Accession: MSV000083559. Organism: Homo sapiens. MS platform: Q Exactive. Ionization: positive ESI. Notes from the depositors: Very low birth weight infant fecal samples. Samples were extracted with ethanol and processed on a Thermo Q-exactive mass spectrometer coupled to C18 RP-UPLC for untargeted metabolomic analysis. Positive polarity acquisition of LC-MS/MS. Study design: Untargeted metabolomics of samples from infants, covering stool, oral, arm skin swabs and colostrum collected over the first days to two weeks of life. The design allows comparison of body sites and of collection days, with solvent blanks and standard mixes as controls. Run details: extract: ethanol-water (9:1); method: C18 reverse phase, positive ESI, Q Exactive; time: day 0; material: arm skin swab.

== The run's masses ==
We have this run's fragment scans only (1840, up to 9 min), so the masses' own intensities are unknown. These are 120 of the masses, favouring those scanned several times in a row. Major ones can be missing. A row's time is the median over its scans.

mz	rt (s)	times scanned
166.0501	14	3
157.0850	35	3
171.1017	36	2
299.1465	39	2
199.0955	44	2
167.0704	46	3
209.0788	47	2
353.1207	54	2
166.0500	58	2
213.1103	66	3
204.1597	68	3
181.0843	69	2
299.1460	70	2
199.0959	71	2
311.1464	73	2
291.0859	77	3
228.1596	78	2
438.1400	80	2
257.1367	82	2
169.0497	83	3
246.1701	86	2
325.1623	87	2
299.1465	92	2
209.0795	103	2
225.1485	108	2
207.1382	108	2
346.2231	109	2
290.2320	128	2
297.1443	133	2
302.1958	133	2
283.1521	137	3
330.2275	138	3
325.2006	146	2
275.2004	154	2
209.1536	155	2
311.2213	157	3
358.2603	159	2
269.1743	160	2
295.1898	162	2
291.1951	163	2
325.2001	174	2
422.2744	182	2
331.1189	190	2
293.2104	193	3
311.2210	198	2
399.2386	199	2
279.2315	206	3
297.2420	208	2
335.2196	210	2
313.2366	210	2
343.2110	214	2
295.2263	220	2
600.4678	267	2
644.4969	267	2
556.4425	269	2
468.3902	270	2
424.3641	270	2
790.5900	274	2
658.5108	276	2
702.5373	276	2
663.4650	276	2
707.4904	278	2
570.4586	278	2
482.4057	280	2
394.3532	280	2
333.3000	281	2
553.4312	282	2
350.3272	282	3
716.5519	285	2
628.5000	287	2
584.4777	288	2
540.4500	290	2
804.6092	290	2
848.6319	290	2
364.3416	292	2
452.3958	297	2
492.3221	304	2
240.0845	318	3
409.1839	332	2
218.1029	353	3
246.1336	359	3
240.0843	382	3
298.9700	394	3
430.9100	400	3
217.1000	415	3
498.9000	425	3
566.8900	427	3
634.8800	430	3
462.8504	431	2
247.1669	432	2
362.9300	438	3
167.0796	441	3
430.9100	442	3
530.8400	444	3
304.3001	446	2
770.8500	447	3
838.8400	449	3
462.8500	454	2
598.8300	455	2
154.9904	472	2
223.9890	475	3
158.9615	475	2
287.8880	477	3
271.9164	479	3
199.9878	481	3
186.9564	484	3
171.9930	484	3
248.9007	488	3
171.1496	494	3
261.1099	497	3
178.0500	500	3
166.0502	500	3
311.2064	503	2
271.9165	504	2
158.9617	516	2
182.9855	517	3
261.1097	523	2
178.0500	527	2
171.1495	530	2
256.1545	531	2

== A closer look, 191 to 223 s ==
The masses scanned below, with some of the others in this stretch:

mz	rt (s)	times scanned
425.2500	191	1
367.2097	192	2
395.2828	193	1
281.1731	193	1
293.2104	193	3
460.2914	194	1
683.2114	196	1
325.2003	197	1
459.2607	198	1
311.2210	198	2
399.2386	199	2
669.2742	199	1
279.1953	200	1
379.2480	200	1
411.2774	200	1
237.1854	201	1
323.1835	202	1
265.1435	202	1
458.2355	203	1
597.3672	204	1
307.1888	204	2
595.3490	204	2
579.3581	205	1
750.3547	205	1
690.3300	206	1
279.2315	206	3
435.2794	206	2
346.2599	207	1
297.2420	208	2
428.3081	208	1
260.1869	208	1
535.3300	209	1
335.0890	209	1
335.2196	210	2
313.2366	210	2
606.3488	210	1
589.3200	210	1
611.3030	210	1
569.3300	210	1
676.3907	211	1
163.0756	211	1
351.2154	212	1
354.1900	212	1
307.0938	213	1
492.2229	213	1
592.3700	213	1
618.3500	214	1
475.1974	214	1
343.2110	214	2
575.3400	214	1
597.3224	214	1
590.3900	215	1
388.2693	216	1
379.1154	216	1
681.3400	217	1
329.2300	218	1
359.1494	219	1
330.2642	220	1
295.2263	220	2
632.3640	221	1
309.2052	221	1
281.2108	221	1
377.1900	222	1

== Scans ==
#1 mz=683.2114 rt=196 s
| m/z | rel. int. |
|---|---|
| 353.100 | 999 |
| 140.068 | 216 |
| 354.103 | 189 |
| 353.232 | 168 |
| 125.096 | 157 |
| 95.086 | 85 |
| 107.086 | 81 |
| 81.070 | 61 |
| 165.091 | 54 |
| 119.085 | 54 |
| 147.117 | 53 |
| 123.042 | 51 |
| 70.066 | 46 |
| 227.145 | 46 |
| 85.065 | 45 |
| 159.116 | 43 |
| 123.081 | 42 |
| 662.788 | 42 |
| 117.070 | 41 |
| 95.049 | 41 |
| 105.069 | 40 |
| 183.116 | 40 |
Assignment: Ion C36H36NaO12+, likely [2M+Na]+ of C18H18O6; structure open. Likely class: Benzene and substituted derivatives. Another ion of the same compound would help confirm this.
Fragment ions: 353.100: C18H18NaO6+; 165.091: C10H13O2+; 147.117: C11H15+; 125.096: C8H13O+; 123.081: C8H11O+; 123.042: C5H8NaO2+; 119.085: C9H11+; 117.070: C9H9+; 107.086: C8H11+; 105.069: C8H9+; 95.086: C7H11+; 95.049: C6H7O+; 85.065: C5H9O+; 81.070: C6H9+

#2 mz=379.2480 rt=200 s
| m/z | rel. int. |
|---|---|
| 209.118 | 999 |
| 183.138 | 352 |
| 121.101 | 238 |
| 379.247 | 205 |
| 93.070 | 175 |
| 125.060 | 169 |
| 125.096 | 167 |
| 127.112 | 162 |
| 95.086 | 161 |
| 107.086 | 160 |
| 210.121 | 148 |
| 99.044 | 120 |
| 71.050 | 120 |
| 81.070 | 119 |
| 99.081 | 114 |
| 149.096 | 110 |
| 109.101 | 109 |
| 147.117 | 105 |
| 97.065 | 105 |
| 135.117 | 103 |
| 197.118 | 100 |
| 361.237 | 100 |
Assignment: Ion formula C22H35O5+; adduct and structure open.
Fragment ions: 379.247: C22H35O5+ (precursor); 361.237: C22H33O4+; 209.118: C12H17O3+; 197.118: C11H17O3+; 183.138: C11H19O2+; 149.096: C10H13O+; 147.117: C11H15+; 135.117: C10H15+; 127.112: C8H15O+; 125.096: C8H13O+; 125.060: C7H9O2+; 121.101: C9H13+; 109.101: C8H13+; 107.086: C8H11+; 99.081: C6H11O+; 99.044: C5H7O2+; 97.065: C6H9O+; 95.086: C7H11+; 93.070: C7H9+; 81.070: C6H9+; 71.050: C4H7O+

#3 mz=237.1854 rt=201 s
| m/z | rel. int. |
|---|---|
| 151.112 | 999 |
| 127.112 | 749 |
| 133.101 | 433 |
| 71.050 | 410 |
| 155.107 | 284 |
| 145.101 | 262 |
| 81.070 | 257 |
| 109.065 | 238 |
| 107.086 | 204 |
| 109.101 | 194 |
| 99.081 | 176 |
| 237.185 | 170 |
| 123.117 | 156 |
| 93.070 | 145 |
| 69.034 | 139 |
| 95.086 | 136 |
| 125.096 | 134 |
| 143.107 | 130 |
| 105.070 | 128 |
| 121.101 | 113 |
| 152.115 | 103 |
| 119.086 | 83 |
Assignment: Ion formula C15H25O2+; adduct and structure open.
Fragment ions: 237.185: C15H25O2+ (precursor); 155.107: C9H15O2+; 151.112: C10H15O+; 143.107: C8H15O2+; 133.101: C10H13+; 127.112: C8H15O+; 125.096: C8H13O+; 123.117: C9H15+; 121.101: C9H13+; 119.086: C9H11+; 109.101: C8H13+; 109.065: C7H9O+; 107.086: C8H11+; 105.070: C8H9+; 99.081: C6H11O+; 95.086: C7H11+; 93.070: C7H9+; 81.070: C6H9+; 71.050: C4H7O+; 69.034: C4H5O+

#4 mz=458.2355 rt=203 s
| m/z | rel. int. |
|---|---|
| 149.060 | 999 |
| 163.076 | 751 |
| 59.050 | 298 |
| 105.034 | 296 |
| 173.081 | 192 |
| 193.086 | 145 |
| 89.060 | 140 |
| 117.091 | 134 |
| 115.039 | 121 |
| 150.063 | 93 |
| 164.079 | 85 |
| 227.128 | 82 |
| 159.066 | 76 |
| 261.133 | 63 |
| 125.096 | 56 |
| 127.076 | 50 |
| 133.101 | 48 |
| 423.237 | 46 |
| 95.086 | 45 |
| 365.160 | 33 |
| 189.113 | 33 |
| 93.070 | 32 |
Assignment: Ion C22H36NO9+, likely [M+NH4]+ of C22H32O9; structure open. Likely class: Benzene and substituted derivatives.
Fragment ions: 261.133: C12H21O6+; 227.128: C12H19O4+; 193.086: C11H13O3+; 173.081: C8H13O4+; 163.076: C10H11O2+; 159.066: C7H11O4+; 149.060: C9H9O2+; 133.101: C10H13+; 127.076: C7H11O2+; 125.096: C8H13O+; 117.091: C6H13O2+; 115.039: C5H7O3+; 105.034: C7H5O+; 95.086: C7H11+; 89.060: C4H9O2+; 59.050: C3H7O+

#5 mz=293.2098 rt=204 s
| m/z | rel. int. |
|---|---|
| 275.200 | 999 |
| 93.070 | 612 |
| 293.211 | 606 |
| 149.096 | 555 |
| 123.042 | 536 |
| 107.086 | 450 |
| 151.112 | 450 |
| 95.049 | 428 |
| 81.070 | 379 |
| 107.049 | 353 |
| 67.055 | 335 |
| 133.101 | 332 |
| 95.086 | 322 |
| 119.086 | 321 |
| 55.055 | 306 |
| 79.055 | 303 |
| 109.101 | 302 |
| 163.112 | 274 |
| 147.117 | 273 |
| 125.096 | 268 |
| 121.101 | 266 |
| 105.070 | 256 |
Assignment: Ion formula C18H29O3+; adduct and structure open. Likely class: Fatty Acyls.
Fragment ions: 293.211: C18H29O3+ (precursor); 275.200: C18H27O2+; 163.112: C11H15O+; 151.112: C10H15O+; 149.096: C10H13O+; 147.117: C11H15+; 133.101: C10H13+; 125.096: C8H13O+; 121.101: C9H13+; 119.086: C9H11+; 109.101: C8H13+; 107.086: C8H11+; 107.049: C7H7O+; 105.070: C8H9+; 95.086: C7H11+; 95.049: C6H7O+; 93.070: C7H9+; 81.070: C6H9+; 79.055: C6H7+; 67.055: C5H7+; 55.055: C4H7+

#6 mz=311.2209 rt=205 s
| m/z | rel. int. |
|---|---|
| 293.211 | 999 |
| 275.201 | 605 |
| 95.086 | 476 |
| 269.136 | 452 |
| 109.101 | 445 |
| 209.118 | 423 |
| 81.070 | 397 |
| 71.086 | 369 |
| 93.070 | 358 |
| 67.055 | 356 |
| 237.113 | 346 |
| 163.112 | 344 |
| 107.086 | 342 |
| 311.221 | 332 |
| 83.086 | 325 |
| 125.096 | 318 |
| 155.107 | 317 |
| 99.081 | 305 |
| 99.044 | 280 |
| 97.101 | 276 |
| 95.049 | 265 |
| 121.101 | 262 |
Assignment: Level 3: related to FA 18:2;O, with +O -H2 (+13.9793 Da). 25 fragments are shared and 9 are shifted. Ion C18H31O4+, neutral C18H30O4. The formula is firmer than the structure.
Fragment ions: 311.221: C18H31O4+ (precursor); 293.211: C18H29O3+; 275.201: C18H27O2+; 163.112: C11H15O+; 125.096: C8H13O+; 121.101: C9H13+; 109.101: C8H13+; 107.086: C8H11+; 99.081: C6H11O+; 99.044: C5H7O2+; 97.101: C7H13+; 95.086: C7H11+; 95.049: C6H7O+; 93.070: C7H9+; 83.086: C6H11+; 81.070: C6H9+; 71.086: C5H11+; 67.055: C5H7+

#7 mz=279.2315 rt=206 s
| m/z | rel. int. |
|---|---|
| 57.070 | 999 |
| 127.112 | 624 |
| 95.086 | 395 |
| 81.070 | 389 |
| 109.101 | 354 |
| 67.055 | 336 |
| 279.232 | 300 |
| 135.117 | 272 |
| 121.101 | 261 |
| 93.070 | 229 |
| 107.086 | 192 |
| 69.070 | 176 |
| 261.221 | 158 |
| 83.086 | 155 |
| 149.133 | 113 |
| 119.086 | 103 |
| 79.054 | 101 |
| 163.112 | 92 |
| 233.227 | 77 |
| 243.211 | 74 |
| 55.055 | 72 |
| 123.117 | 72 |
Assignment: Ion formula C18H31O2+; adduct and structure open.
Fragment ions: 279.232: C18H31O2+ (precursor); 261.221: C18H29O+; 243.211: C18H27+; 233.227: C17H29+; 163.112: C11H15O+; 149.133: C11H17+; 135.117: C10H15+; 127.112: C8H15O+; 123.117: C9H15+; 121.101: C9H13+; 119.086: C9H11+; 109.101: C8H13+; 107.086: C8H11+; 95.086: C7H11+; 93.070: C7H9+; 83.086: C6H11+; 81.070: C6H9+; 79.054: C6H7+; 69.070: C5H9+; 67.055: C5H7+; 57.070: C4H9+; 55.055: C4H7+

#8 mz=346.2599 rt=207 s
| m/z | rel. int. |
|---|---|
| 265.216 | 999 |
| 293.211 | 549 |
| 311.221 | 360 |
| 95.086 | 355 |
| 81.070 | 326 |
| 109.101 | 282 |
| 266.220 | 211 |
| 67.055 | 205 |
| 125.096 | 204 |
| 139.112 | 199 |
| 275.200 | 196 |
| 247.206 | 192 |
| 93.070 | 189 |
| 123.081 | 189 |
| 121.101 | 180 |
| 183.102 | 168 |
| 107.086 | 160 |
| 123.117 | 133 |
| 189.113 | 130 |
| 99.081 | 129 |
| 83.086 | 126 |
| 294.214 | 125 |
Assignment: Ion C18H36NO5+, likely [M+NH4]+ of C18H32O5; structure open.
Fragment ions: 311.221: C18H31O4+; 293.211: C18H29O3+; 275.200: C18H27O2+; 265.216: C17H29O2+; 247.206: C17H27O+; 189.113: C9H17O4+; 183.102: C10H15O3+; 139.112: C9H15O+; 125.096: C8H13O+; 123.117: C9H15+; 123.081: C8H11O+; 121.101: C9H13+; 109.101: C8H13+; 107.086: C8H11+; 99.081: C6H11O+; 95.086: C7H11+; 93.070: C7H9+; 83.086: C6H11+; 81.070: C6H9+; 67.055: C5H7+

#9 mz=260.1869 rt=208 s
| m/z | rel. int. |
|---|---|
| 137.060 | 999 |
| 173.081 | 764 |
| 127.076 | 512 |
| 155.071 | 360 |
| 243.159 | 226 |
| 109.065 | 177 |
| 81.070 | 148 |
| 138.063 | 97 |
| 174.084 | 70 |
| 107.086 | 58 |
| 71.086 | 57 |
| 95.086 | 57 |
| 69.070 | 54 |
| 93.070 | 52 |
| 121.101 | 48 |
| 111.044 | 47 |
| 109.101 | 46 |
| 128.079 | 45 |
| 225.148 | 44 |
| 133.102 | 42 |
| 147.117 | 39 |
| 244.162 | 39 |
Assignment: Ion C13H26NO4+, likely [M+NH4]+ of C13H22O4; structure open.
Fragment ions: 243.159: C13H23O4+; 225.148: C13H21O3+; 173.081: C8H13O4+; 137.060: C8H9O2+; 133.102: C10H13+; 127.076: C7H11O2+; 121.101: C9H13+; 111.044: C6H7O2+; 109.101: C8H13+; 109.065: C7H9O+; 107.086: C8H11+; 95.086: C7H11+; 93.070: C7H9+; 81.070: C6H9+; 71.086: C5H11+; 69.070: C5H9+

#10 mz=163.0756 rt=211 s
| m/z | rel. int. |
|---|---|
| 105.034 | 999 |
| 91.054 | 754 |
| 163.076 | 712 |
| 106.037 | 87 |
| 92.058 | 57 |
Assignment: Ion formula C10H11O2+; adduct and structure open.
Chance of each structure: Allyl benzoate, C=CCOC(=O)c1ccccc1 as [M+H]+: 0.29; Benzoylacetone, CC(=O)CC(=O)c1ccccc1 as [M+H]+: 0.24; 3-hydroxypropyl benzoate, O=C(OCCCO)c1ccccc1 as [M+H-H2O]+: 0.04; cyclopropyl benzoate, O=C(OC1CC1)c1ccccc1 as [M+H]+: 0.03; none of these: 0.40
Fragment ions: 163.076: C10H11O2+ (precursor); 105.034: C7H5O+; 91.054: C7H7+

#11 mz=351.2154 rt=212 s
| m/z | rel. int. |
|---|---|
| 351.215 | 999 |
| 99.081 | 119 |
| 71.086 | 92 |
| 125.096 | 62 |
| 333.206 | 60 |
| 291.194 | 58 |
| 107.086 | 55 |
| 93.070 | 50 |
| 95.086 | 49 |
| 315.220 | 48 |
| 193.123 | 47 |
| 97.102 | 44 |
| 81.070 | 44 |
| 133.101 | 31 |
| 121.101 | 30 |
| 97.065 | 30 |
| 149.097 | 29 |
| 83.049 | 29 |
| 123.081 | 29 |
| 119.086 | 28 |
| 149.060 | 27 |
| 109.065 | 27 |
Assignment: Tentative composition C20H31O5+.
Fragment ions: 351.215: C20H31O5+ (precursor); 333.206: C20H29O4+; 193.123: C12H17O2+; 149.097: C10H13O+; 149.060: C9H9O2+; 133.101: C10H13+; 125.096: C8H13O+; 123.081: C8H11O+; 121.101: C9H13+; 119.086: C9H11+; 109.065: C7H9O+; 107.086: C8H11+; 99.081: C6H11O+; 97.102: C7H13+; 97.065: C6H9O+; 95.086: C7H11+; 93.070: C7H9+; 83.049: C5H7O+; 81.070: C6H9+; 71.086: C5H11+

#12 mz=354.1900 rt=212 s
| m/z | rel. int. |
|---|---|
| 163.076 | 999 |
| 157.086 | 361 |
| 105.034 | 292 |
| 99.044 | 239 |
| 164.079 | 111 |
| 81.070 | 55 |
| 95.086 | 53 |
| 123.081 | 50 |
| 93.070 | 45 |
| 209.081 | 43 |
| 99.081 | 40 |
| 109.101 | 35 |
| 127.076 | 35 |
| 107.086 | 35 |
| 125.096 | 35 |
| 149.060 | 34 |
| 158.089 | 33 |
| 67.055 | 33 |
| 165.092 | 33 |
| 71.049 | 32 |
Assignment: Ion C18H28NO6+, likely [M+NH4]+ of C18H24O6; structure open. Likely class: Benzene and substituted derivatives.
Fragment ions: 209.081: C11H13O4+; 163.076: C10H11O2+; 157.086: C8H13O3+; 123.081: C8H11O+; 105.034: C7H5O+; 99.044: C5H7O2+; 95.086: C7H11+; 93.070: C7H9+; 81.070: C6H9+

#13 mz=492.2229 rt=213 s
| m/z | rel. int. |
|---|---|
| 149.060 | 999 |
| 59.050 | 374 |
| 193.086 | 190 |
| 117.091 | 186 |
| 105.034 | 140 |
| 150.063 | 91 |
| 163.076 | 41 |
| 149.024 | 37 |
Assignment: Ion C25H34NO9+, likely [M+NH4]+ of C25H30O9; structure open.
Fragment ions: 193.086: C11H13O3+; 163.076: C10H11O2+; 149.060: C9H9O2+; 117.091: C6H13O2+; 105.034: C7H5O+; 59.050: C3H7O+

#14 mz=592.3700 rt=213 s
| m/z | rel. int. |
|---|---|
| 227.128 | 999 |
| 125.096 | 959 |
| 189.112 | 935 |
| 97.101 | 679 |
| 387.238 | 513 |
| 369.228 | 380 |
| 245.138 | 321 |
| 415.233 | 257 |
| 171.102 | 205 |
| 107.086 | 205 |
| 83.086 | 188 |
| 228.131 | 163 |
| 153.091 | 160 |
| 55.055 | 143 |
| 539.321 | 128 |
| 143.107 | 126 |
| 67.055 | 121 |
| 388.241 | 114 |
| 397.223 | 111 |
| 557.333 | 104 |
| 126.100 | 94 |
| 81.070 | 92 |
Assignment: Ion C29H54NO11+, likely [M+NH4]+ of C29H50O11; structure open.
Fragment ions: 557.333: C29H49O10+; 539.321: C29H47O9+; 415.233: C21H35O8+; 387.238: C20H35O7+; 369.228: C20H33O6+; 245.138: C12H21O5+; 227.128: C12H19O4+; 189.112: C9H17O4+; 171.102: C9H15O3+; 153.091: C9H13O2+; 143.107: C8H15O2+; 125.096: C8H13O+; 107.086: C8H11+; 97.101: C7H13+; 83.086: C6H11+; 81.070: C6H9+; 67.055: C5H7+; 55.055: C4H7+

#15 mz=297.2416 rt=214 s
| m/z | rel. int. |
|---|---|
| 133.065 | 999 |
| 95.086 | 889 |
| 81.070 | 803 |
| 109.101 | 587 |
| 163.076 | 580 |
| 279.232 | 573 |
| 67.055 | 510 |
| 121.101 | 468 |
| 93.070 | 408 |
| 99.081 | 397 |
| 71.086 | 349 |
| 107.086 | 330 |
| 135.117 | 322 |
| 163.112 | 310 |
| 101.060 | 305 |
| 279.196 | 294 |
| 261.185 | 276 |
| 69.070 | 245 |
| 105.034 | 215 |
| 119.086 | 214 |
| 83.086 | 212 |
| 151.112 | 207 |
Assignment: Ion formula C18H33O3+; adduct and structure open.
Fragment ions: 279.232: C18H31O2+; 163.112: C11H15O+; 151.112: C10H15O+; 135.117: C10H15+; 133.065: C9H9O+; 121.101: C9H13+; 119.086: C9H11+; 109.101: C8H13+; 107.086: C8H11+; 105.034: C7H5O+; 101.060: C5H9O2+; 99.081: C6H11O+; 95.086: C7H11+; 93.070: C7H9+; 83.086: C6H11+; 81.070: C6H9+; 71.086: C5H11+; 69.070: C5H9+; 67.055: C5H7+

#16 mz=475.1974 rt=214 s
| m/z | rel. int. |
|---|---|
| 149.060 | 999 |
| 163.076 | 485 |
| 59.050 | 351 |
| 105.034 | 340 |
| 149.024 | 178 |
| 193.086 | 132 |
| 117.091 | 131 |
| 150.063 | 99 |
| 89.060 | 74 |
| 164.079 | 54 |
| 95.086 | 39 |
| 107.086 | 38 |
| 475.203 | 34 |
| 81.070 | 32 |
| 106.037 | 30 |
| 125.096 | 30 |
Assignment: Elutes with scan 13, and the two masses fit one molecule, C25H30O9, as [M+NH4]+ there and [M+H]+ here. Tentatively O=C(OCCOCCOCCOCCOCCOC(=O)c1ccccc1)C(=O)c1ccccc1 or a related isomer (C25H30O9, [M+H]+).
Chance of each structure for C25H30O9 [M+H]+: O=C(OCCOCCOCCOCCOCCOC(=O)c1ccccc1)C(=O)c1ccccc1: 0.16; none of these: 0.84
Fragment ions: 193.086: C11H13O3+; 163.076: C10H11O2+; 149.060: C9H9O2+; 149.024: C8H5O3+; 117.091: C6H13O2+; 105.034: C7H5O+; 89.060: C4H9O2+; 59.050: C3H7O+

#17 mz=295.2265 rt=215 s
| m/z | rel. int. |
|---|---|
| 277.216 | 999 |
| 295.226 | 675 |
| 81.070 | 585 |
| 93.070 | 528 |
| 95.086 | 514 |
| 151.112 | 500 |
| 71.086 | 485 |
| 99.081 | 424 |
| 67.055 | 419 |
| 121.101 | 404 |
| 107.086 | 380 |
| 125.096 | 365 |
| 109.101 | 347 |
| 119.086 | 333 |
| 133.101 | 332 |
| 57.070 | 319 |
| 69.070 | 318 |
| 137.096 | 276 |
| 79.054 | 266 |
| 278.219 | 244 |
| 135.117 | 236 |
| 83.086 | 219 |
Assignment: Ion formula C18H31O3+; adduct and structure open.
Fragment ions: 295.226: C18H31O3+ (precursor); 277.216: C18H29O2+; 151.112: C10H15O+; 137.096: C9H13O+; 135.117: C10H15+; 133.101: C10H13+; 125.096: C8H13O+; 121.101: C9H13+; 119.086: C9H11+; 109.101: C8H13+; 107.086: C8H11+; 99.081: C6H11O+; 95.086: C7H11+; 93.070: C7H9+; 83.086: C6H11+; 81.070: C6H9+; 79.054: C6H7+; 71.086: C5H11+; 69.070: C5H9+; 67.055: C5H7+; 57.070: C4H9+

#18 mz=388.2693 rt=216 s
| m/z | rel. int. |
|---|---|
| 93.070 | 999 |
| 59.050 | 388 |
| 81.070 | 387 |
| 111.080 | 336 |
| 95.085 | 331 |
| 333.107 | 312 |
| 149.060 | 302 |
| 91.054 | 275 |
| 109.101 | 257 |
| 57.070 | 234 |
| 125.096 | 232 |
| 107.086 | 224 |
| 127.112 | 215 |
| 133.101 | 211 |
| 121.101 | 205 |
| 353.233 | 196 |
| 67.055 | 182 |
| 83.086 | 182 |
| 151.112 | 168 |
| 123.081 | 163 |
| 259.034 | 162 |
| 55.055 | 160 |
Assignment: Ion C20H38NO6+, likely [M+NH4]+ of C20H34O6; structure open.
Fragment ions: 353.233: C20H33O5+; 151.112: C10H15O+; 149.060: C9H9O2+; 133.101: C10H13+; 127.112: C8H15O+; 125.096: C8H13O+; 123.081: C8H11O+; 121.101: C9H13+; 111.080: C7H11O+; 109.101: C8H13+; 107.086: C8H11+; 95.085: C7H11+; 93.070: C7H9+; 91.054: C7H7+; 83.086: C6H11+; 81.070: C6H9+; 67.055: C5H7+; 59.050: C3H7O+; 57.070: C4H9+; 55.055: C4H7+

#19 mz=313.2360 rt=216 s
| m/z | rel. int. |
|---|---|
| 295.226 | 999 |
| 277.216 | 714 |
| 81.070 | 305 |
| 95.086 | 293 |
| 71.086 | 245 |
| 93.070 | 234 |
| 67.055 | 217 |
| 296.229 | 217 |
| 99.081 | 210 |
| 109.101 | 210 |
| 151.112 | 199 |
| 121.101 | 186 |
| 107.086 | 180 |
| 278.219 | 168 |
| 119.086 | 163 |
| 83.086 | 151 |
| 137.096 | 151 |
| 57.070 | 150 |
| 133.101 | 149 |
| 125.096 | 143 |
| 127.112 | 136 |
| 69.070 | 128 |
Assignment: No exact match. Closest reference: FA 18:2;O3 ([M+H-H2O]+ 311.2217), shifted by +2.0157 (+H2). (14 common, 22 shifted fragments) Ion formula C18H33O4+. Likely change: two more hydrogens (a reduced form). Treat the relationship as a lead only.
Fragment ions: 295.226: C18H31O3+; 277.216: C18H29O2+; 151.112: C10H15O+; 137.096: C9H13O+; 133.101: C10H13+; 127.112: C8H15O+; 125.096: C8H13O+; 121.101: C9H13+; 119.086: C9H11+; 109.101: C8H13+; 107.086: C8H11+; 99.081: C6H11O+; 95.086: C7H11+; 93.070: C7H9+; 83.086: C6H11+; 81.070: C6H9+; 71.086: C5H11+; 69.070: C5H9+; 67.055: C5H7+; 57.070: C4H9+

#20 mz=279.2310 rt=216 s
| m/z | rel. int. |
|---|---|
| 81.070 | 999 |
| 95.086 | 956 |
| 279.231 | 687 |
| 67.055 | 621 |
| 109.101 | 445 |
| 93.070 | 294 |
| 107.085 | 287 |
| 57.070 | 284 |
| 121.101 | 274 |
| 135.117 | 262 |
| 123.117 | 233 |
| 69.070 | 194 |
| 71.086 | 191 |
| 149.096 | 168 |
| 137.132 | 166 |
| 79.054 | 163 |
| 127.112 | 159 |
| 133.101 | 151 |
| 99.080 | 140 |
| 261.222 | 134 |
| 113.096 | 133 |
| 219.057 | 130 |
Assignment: Ion formula C18H31O2+; adduct and structure open. Likely class: Fatty Acyls.
Fragment ions: 279.231: C18H31O2+ (precursor); 261.222: C18H29O+; 149.096: C10H13O+; 137.132: C10H17+; 135.117: C10H15+; 133.101: C10H13+; 127.112: C8H15O+; 123.117: C9H15+; 121.101: C9H13+; 113.096: C7H13O+; 109.101: C8H13+; 107.085: C8H11+; 99.080: C6H11O+; 95.086: C7H11+; 93.070: C7H9+; 81.070: C6H9+; 79.054: C6H7+; 71.086: C5H11+; 69.070: C5H9+; 67.055: C5H7+; 57.070: C4H9+

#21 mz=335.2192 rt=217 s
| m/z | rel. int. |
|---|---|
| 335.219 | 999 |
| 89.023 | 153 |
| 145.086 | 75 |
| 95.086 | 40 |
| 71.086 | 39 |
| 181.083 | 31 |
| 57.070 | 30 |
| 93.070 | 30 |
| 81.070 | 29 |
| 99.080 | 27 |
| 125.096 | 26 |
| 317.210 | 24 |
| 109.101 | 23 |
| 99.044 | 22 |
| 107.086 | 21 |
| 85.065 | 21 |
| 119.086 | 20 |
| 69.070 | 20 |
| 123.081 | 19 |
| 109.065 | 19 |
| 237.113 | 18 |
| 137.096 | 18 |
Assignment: Ion C18H32NaO4+, likely [M+Na]+ of C18H32O4; structure open.
Fragment ions: 335.219: C18H32NaO4+ (precursor); 317.210: C18H30NaO3+; 181.083: C8H14NaO3+; 145.086: C7H13O3+; 137.096: C9H13O+; 125.096: C8H13O+; 123.081: C8H11O+; 119.086: C9H11+; 109.101: C8H13+; 109.065: C7H9O+; 107.086: C8H11+; 99.080: C6H11O+; 99.044: C5H7O2+; 95.086: C7H11+; 93.070: C7H9+; 89.023: C3H5O3+; 85.065: C5H9O+; 81.070: C6H9+; 71.086: C5H11+; 69.070: C5H9+; 57.070: C4H9+

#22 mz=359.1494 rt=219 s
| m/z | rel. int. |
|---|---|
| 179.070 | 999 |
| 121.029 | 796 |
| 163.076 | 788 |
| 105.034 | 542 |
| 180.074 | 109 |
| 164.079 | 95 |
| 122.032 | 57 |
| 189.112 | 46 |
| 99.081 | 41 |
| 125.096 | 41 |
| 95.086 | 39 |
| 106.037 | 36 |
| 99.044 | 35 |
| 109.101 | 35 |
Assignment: Ion C20H23O6+, likely [M+H]+ of C20H22O6; structure open. Likely class: Benzene and substituted derivatives.
Fragment ions: 189.112: C9H17O4+; 179.070: C10H11O3+; 163.076: C10H11O2+; 125.096: C8H13O+; 121.029: C7H5O2+; 105.034: C7H5O+; 99.081: C6H11O+

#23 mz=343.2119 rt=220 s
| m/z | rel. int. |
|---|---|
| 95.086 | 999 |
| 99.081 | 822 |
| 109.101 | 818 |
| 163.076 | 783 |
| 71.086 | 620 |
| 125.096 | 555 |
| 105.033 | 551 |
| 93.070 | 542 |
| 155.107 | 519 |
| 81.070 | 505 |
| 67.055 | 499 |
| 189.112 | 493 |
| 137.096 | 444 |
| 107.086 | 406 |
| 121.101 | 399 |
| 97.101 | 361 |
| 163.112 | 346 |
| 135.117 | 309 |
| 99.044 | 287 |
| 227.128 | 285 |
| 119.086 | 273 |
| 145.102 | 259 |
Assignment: Ion C18H31O6+, likely [M+H]+ of C18H30O6; structure open.
Fragment ions: 227.128: C12H19O4+; 189.112: C9H17O4+; 163.112: C11H15O+; 163.076: C10H11O2+; 155.107: C9H15O2+; 145.102: C11H13+; 137.096: C9H13O+; 135.117: C10H15+; 125.096: C8H13O+; 121.101: C9H13+; 119.086: C9H11+; 109.101: C8H13+; 107.086: C8H11+; 105.033: C7H5O+; 99.081: C6H11O+; 99.044: C5H7O2+; 97.101: C7H13+; 95.086: C7H11+; 93.070: C7H9+; 81.070: C6H9+; 71.086: C5H11+; 67.055: C5H7+

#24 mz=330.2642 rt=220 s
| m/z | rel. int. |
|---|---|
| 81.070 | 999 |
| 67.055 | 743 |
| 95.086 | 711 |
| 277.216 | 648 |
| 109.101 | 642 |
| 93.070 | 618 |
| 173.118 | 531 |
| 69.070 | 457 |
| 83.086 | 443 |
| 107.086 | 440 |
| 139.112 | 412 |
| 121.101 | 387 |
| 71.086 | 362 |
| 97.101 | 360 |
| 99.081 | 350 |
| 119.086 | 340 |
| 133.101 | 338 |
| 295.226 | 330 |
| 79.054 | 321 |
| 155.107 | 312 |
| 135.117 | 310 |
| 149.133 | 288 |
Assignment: Ion formula C18H36NO4+; adduct and structure open.
Fragment ions: 295.226: C18H31O3+; 277.216: C18H29O2+; 173.118: C9H17O3+; 155.107: C9H15O2+; 149.133: C11H17+; 139.112: C9H15O+; 135.117: C10H15+; 133.101: C10H13+; 121.101: C9H13+; 119.086: C9H11+; 109.101: C8H13+; 107.086: C8H11+; 99.081: C6H11O+; 97.101: C7H13+; 95.086: C7H11+; 93.070: C7H9+; 83.086: C6H11+; 81.070: C6H9+; 79.054: C6H7+; 71.086: C5H11+; 69.070: C5H9+; 67.055: C5H7+

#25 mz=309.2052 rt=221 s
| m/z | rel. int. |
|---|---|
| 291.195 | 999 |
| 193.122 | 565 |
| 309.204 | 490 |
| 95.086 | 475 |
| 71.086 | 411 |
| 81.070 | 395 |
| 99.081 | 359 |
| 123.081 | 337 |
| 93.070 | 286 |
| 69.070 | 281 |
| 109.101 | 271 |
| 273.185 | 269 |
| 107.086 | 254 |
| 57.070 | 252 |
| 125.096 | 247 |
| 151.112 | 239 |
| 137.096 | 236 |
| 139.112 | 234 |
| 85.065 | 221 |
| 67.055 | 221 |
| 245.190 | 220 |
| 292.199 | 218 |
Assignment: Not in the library, but it fragments like FA 18:3;O offset by +13.9793 = +O -H2. (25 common, 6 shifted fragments) Likely C18H28O4, observed as [M+H]+. The link is tentative.
Fragment ions: 309.204: C18H29O4+ (precursor); 291.195: C18H27O3+; 193.122: C12H17O2+; 151.112: C10H15O+; 137.096: C9H13O+; 125.096: C8H13O+; 123.081: C8H11O+; 109.101: C8H13+; 107.086: C8H11+; 99.081: C6H11O+; 95.086: C7H11+; 93.070: C7H9+; 85.065: C5H9O+; 81.070: C6H9+; 71.086: C5H11+; 69.070: C5H9+; 67.055: C5H7+; 57.070: C4H9+

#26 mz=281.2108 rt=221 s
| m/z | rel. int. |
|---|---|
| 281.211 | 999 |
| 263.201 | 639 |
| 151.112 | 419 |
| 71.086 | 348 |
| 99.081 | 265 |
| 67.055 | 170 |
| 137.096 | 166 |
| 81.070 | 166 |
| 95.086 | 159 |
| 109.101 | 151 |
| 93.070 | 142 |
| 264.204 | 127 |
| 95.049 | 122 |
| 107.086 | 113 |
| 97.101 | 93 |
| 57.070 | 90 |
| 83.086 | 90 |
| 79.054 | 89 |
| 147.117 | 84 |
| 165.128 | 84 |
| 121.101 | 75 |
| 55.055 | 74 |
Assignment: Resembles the [M+H-H2O]+ spectrum of FA 18:1;O2 (m/z 297.2424); the precursor differs by -CH4. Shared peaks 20, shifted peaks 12. Ion formula C17H29O3+. Treat the relationship as a lead only.
Fragment ions: 281.211: C17H29O3+ (precursor); 263.201: C17H27O2+; 165.128: C11H17O+; 151.112: C10H15O+; 147.117: C11H15+; 137.096: C9H13O+; 121.101: C9H13+; 109.101: C8H13+; 107.086: C8H11+; 99.081: C6H11O+; 97.101: C7H13+; 95.086: C7H11+; 93.070: C7H9+; 83.086: C6H11+; 81.070: C6H9+; 79.054: C6H7+; 71.086: C5H11+; 67.055: C5H7+; 57.070: C4H9+; 55.055: C4H7+

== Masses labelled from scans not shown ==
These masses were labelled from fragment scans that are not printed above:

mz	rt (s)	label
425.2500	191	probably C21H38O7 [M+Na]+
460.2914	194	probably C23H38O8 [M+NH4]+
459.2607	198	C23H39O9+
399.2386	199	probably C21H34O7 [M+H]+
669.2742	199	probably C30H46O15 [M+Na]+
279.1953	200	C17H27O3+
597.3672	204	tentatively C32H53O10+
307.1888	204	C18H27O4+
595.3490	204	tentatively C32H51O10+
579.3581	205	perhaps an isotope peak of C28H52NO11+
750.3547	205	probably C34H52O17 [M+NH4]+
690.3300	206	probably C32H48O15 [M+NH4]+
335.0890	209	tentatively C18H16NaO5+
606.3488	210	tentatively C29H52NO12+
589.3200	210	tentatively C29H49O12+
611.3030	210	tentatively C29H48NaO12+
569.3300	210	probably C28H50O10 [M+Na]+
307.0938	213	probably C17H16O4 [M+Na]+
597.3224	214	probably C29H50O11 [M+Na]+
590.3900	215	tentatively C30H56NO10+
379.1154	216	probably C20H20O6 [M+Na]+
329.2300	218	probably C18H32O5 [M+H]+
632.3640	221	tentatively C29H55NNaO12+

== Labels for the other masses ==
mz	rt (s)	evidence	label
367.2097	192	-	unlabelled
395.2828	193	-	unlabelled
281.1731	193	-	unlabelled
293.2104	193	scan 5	C18H29O3+
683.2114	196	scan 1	probably C18H18O6 [2M+Na]+
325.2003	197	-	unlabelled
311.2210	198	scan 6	C18H31O4+
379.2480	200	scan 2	C22H35O5+
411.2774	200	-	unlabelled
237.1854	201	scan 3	C15H25O2+
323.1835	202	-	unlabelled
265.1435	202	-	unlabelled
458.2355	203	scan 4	probably C22H32O9 [M+NH4]+
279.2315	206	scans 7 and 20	C18H31O2+
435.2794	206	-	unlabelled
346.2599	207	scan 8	probably C18H32O5 [M+NH4]+
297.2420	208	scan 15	C18H33O3+
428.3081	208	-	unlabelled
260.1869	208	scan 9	probably C13H22O4 [M+NH4]+
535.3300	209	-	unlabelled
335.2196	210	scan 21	probably C18H32O4 [M+Na]+
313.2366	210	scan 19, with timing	probably [M+H]+ of the molecule that gives 335.2196 (C18H32O4)
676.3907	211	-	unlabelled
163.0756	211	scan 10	C10H11O2+
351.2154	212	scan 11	tentatively C20H31O5+
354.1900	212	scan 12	probably C18H24O6 [M+NH4]+
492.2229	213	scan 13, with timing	probably [M+NH4]+ of the molecule that gives 475.1974 (C25H30O9), usually a lab contaminant
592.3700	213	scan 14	probably C29H50O11 [M+NH4]+
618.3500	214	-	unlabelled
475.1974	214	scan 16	tentatively O=C(OCCOCCOCCOCCOCCOC(=O)c1ccccc1)C(=O)c1ccccc1 or an isomer, C25H30O9 [M+H]+, usually a lab contaminant
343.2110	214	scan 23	probably C18H30O6 [M+H]+
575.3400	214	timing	probably [M+H]+ of the molecule that gives 597.3224 (C29H50O11)
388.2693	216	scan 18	probably C20H34O6 [M+NH4]+
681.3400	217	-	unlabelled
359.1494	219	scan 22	probably C20H22O6 [M+H]+
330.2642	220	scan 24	C18H36NO4+
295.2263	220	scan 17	C18H31O3+
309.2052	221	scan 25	probably C18H28O4 [M+H]+
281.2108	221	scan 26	C17H29O3+
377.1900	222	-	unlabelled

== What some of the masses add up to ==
- At 210 s, 2 masses probably come from one molecule, C18H32O4: 335.2196 [M+Na]+ and 313.2366 [M+H]+.
- At 214 s, 2 masses probably come from one molecule, tentatively O=C(OCCOCCOCCOCCOCCOC(=O)c1ccccc1)C(=O)c1ccccc1 or an isomer (C25H30O9), usually a lab contaminant: 475.1974 [M+H]+ and 492.2229 [M+NH4]+.
- At 214 s, 2 masses probably come from one molecule, C29H50O11: 597.3224 [M+Na]+ and 575.3400 [M+H]+.